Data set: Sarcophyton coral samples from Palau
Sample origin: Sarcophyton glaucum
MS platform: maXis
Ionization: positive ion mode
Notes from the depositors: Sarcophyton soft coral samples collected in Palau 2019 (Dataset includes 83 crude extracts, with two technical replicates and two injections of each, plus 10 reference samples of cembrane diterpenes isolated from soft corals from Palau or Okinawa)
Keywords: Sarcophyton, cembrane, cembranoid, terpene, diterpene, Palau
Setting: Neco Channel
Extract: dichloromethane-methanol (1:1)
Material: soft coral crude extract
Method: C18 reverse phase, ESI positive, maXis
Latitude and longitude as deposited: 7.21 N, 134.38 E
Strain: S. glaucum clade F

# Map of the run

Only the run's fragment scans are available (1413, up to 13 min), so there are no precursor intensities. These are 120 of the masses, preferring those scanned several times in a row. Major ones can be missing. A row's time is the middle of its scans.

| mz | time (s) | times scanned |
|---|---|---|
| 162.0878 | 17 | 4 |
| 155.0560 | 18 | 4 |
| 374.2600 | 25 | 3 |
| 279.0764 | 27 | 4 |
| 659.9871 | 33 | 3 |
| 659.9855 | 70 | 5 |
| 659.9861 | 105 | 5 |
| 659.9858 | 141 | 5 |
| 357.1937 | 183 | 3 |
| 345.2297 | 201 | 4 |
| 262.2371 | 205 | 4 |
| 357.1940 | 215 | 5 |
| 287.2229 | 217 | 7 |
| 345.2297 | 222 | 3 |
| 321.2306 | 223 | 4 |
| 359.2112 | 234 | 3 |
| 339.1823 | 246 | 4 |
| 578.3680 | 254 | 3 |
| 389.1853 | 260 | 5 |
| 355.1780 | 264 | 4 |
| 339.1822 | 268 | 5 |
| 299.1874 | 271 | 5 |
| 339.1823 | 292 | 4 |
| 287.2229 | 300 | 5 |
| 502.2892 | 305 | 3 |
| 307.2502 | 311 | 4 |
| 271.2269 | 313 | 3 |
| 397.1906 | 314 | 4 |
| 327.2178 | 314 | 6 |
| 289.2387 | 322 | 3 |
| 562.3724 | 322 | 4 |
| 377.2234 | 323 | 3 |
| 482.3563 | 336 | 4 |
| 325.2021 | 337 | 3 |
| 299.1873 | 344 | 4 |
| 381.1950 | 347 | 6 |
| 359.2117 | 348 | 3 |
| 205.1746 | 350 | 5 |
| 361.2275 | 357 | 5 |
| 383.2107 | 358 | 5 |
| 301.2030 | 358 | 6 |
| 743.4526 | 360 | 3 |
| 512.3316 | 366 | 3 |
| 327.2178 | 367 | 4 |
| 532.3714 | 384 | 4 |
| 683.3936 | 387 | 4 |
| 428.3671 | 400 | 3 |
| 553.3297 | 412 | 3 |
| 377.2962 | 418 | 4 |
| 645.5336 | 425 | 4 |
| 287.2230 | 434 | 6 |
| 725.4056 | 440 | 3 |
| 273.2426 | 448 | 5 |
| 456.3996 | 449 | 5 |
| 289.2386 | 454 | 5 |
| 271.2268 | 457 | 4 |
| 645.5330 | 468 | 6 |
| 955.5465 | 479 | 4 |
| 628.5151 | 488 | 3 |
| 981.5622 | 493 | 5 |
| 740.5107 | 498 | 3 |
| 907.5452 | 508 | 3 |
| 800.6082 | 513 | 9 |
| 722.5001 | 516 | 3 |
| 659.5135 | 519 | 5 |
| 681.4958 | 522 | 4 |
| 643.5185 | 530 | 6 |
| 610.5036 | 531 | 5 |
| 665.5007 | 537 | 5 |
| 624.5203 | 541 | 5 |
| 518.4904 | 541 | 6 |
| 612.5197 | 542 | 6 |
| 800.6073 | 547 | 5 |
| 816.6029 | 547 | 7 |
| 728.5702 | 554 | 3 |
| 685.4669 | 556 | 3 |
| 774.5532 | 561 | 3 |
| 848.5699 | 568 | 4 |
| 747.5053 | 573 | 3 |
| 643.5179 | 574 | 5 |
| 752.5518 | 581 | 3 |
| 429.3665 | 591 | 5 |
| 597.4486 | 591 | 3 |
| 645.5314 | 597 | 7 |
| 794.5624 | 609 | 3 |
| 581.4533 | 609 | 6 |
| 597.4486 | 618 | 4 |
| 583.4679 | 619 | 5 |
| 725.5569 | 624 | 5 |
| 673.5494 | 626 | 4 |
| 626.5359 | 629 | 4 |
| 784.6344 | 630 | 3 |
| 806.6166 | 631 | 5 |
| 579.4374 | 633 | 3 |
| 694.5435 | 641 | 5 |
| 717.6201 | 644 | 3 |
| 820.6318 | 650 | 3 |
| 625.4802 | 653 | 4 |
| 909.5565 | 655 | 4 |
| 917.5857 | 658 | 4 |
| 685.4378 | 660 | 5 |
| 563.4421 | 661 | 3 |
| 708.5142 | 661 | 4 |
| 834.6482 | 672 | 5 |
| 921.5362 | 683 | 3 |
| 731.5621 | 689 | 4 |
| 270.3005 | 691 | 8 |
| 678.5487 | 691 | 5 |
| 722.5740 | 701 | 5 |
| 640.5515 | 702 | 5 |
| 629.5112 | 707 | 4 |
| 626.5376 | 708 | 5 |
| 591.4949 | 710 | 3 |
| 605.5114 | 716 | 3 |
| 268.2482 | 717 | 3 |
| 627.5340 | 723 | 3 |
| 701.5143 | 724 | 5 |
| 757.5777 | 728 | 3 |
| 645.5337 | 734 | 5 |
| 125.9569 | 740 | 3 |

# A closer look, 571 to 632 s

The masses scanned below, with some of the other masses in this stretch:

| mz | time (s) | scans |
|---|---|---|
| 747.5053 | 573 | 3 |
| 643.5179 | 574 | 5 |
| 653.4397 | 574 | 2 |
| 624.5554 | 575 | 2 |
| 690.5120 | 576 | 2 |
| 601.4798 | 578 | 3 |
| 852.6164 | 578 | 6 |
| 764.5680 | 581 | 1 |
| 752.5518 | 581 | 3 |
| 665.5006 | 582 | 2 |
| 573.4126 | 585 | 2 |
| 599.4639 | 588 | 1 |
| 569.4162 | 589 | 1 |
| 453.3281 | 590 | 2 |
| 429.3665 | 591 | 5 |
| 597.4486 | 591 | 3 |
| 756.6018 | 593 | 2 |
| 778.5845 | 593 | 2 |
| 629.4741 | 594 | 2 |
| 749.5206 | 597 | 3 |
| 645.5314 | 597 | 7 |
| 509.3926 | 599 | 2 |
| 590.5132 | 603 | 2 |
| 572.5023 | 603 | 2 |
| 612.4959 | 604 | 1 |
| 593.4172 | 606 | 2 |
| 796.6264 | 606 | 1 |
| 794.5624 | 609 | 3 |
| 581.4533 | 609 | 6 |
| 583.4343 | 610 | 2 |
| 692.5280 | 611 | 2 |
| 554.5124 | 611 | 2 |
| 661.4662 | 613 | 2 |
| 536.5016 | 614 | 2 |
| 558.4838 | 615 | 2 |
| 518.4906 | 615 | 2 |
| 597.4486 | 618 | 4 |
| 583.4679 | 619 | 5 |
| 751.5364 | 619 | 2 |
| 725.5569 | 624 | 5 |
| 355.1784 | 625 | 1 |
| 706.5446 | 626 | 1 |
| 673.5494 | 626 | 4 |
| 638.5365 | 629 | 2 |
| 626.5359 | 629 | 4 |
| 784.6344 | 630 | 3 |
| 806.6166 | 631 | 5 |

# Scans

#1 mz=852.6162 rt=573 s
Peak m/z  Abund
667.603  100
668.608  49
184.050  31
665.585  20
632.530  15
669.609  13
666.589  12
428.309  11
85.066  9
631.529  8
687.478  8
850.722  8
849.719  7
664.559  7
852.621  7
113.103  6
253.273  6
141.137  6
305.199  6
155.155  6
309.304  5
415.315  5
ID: Best ion formula, uncertain: C48H87NO9P+.
Annotated peaks:
631.529 = C40H71O5+
632.530 = C40H73O3P+•
667.603 = C45H79O3+
852.621 = C48H87NO9P+ (precursor)

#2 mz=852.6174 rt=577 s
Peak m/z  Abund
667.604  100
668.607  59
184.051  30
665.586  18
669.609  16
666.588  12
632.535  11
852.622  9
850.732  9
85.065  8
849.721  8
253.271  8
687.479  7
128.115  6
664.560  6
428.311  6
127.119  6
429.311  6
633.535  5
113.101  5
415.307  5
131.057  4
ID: Best ion formula, uncertain: C48H87NO9P+.
Annotated peaks:
85.065 = C5H9O+
429.311 = C24H46O4P+
633.535 = C40H74O3P+
667.604 = C45H79O3+

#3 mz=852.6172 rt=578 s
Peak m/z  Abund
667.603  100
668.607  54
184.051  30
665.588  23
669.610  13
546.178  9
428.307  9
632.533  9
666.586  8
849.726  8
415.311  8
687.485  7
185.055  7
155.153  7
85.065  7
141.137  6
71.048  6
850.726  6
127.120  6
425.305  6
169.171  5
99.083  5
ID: Best ion formula, uncertain: C48H87NO9P+.
Annotated peaks:
85.065 = C5H9O+
425.305 = C28H41O3+
665.588 = C45H77O3+
667.603 = C45H79O3+

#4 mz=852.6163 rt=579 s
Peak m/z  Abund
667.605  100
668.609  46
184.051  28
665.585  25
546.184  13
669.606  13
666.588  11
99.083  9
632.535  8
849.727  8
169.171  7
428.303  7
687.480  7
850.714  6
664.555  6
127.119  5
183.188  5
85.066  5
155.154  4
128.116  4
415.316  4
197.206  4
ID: Best ion formula, uncertain: C48H87NO9P+.
Annotated peaks:
667.605 = C45H79O3+
669.606 = C44H79NO3+•

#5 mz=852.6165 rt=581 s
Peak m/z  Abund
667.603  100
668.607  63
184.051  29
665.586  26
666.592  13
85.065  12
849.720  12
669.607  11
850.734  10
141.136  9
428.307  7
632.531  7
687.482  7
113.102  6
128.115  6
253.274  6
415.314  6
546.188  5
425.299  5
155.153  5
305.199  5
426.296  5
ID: Best ion formula, uncertain: C48H87NO9P+.
Annotated peaks:
85.065 = C5H9O+
667.603 = C45H79O3+

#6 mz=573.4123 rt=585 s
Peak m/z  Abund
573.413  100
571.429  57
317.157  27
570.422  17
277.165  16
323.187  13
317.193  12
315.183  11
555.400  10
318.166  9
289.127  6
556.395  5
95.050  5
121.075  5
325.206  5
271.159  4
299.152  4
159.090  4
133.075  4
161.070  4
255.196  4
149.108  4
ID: Neutral losses: H2O to 555.400. Small ions: 121.075 C7H9N2+.

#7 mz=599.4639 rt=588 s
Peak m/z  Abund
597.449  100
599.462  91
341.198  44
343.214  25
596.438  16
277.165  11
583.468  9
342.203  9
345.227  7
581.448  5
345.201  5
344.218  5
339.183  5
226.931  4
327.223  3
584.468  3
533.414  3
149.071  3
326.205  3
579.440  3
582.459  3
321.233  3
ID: Candidate ion formulas, none certain: C33H63N2O7+ 0.17.

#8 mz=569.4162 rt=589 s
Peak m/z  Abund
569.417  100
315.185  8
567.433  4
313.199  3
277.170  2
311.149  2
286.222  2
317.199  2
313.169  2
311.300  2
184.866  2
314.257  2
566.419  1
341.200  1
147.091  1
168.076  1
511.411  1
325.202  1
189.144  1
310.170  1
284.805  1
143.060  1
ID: Small ions: 147.091 C9H11N2+.

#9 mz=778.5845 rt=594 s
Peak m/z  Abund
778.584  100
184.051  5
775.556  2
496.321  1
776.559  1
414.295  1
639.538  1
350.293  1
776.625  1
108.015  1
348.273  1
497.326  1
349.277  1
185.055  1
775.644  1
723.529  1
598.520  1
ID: Best ion formula, uncertain: C43H81NNaO9+. This ion alone may not settle the call.

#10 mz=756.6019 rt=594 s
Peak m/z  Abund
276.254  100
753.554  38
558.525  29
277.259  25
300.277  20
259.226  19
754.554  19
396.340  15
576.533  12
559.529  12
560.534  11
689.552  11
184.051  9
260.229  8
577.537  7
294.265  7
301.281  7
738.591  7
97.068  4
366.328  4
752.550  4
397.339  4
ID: Best ion formula, uncertain: C43H82NO9+. This scan alone may not settle the call.
Annotated peaks:
259.226 = C15H31O3+
276.254 = C15H34NO3+
396.340 = C28H44O+•
558.525 = C37H68NO2+

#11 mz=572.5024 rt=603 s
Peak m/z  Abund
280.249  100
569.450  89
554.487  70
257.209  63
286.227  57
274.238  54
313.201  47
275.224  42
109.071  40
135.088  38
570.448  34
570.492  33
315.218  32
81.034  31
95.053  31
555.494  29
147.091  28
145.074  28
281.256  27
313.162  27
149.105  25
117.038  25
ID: Unassigned.

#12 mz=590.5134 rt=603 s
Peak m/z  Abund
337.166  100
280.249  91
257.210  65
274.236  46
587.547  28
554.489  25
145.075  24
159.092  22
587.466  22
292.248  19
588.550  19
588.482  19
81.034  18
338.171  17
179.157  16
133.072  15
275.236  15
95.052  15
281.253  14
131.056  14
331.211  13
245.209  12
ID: Small ions: 159.092 C10H11N2+, 81.034 C5H5O+.

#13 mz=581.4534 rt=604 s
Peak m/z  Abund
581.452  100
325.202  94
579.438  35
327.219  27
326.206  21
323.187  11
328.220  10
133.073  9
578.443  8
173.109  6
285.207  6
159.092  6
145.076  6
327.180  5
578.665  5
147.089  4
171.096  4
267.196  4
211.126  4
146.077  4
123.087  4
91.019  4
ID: Small ions: 159.092 C10H11N2+, 145.076 C9H9N2+.

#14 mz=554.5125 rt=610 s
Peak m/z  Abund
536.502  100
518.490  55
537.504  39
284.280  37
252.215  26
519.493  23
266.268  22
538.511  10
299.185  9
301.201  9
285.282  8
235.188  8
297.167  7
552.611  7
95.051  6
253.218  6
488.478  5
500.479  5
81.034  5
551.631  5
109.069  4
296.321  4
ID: Neutral losses: H2O to 536.502, 2 H2O to 518.490.

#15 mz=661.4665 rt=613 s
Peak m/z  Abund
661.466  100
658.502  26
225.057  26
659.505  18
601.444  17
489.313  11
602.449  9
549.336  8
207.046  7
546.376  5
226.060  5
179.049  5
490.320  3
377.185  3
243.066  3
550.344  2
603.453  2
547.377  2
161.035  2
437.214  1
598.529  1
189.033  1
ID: Best ion formula, uncertain: C37H66NaO8+.

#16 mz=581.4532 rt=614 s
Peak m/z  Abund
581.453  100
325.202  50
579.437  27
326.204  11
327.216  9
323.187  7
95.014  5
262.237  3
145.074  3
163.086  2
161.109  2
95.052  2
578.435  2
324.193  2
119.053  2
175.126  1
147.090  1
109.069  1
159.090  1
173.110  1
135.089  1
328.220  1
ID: Candidate ion formulas, none certain: C33H61N2O6+ 0.59. If C33H61N2O6+: fragment formulas: 327.216 C18H31O5+, 325.202 C18H29O5+, 262.237 C14H32NO3+, 163.086 C9H11N2O+.

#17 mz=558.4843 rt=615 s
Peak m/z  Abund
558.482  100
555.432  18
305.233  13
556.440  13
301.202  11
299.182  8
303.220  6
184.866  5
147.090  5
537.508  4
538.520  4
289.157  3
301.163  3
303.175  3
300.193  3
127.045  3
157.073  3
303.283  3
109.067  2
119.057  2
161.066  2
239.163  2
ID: No confident match or formula.

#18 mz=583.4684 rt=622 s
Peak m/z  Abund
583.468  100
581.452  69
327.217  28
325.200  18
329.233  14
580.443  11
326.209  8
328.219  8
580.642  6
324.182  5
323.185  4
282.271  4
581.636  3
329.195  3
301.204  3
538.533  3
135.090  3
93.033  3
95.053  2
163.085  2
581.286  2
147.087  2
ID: Candidate ion formulas, none certain: C33H63N2O6+ 0.12.

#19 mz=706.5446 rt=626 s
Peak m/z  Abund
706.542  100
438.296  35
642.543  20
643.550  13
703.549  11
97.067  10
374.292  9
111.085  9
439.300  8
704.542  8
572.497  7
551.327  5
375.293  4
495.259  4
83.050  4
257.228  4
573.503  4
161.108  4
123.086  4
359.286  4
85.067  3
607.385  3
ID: Small ions: 161.108 C10H13N2+, 83.050 C5H7O+.

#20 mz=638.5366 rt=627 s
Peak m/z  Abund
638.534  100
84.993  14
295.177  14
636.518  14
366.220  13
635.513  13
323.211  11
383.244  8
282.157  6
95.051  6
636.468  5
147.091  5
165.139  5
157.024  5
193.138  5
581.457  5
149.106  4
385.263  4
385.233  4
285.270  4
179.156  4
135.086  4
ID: Best ion formula, uncertain: C38H72NO6+. This ion alone may not settle the call.

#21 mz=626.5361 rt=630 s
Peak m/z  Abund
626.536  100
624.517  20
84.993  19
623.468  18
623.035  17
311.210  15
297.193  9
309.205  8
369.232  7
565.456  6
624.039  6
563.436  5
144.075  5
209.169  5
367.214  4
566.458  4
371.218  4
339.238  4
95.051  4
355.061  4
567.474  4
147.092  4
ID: Small ions: 147.092 C9H11N2+.

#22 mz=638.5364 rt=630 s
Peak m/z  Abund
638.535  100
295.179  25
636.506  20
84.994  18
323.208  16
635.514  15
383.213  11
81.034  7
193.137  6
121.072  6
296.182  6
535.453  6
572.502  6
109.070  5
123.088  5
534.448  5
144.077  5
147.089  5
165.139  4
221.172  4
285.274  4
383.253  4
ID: Best ion formula, uncertain: C38H72NO6+. This ion alone may not settle the call.

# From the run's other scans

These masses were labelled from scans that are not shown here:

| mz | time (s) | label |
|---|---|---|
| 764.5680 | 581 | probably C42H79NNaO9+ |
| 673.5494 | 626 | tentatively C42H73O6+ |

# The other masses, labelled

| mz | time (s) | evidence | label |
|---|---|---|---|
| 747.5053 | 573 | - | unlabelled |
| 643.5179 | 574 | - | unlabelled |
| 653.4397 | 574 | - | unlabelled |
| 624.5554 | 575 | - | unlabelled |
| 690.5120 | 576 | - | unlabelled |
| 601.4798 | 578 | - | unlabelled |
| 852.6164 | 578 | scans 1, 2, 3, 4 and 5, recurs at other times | tentatively C48H87NO9P+ (perhaps background, or a peak's tail) |
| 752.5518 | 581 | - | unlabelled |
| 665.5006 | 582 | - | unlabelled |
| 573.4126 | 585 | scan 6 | unlabelled |
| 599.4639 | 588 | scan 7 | unlabelled |
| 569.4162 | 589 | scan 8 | unlabelled |
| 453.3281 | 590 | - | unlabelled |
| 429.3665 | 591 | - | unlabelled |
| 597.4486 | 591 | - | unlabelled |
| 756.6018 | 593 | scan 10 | tentatively C43H82NO9+ |
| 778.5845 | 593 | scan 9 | tentatively C43H81NNaO9+ |
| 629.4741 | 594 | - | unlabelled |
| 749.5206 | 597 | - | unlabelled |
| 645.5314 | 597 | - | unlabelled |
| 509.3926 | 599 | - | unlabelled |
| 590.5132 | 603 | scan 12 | unlabelled |
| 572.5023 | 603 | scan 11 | unlabelled |
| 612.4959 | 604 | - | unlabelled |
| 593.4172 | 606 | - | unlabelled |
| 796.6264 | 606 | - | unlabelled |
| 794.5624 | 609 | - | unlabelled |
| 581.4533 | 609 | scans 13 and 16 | unlabelled |
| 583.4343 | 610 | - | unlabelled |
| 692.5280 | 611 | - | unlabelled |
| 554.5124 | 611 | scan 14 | unlabelled |
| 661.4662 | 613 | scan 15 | tentatively C37H66NaO8+ |
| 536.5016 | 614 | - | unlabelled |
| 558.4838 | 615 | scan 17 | unlabelled |
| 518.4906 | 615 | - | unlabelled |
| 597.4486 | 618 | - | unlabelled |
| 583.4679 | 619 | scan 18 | unlabelled |
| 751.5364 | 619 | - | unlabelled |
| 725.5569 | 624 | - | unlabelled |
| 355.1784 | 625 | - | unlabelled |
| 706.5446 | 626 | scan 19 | unlabelled |
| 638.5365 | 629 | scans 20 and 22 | tentatively C38H72NO6+ |
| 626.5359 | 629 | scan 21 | unlabelled |
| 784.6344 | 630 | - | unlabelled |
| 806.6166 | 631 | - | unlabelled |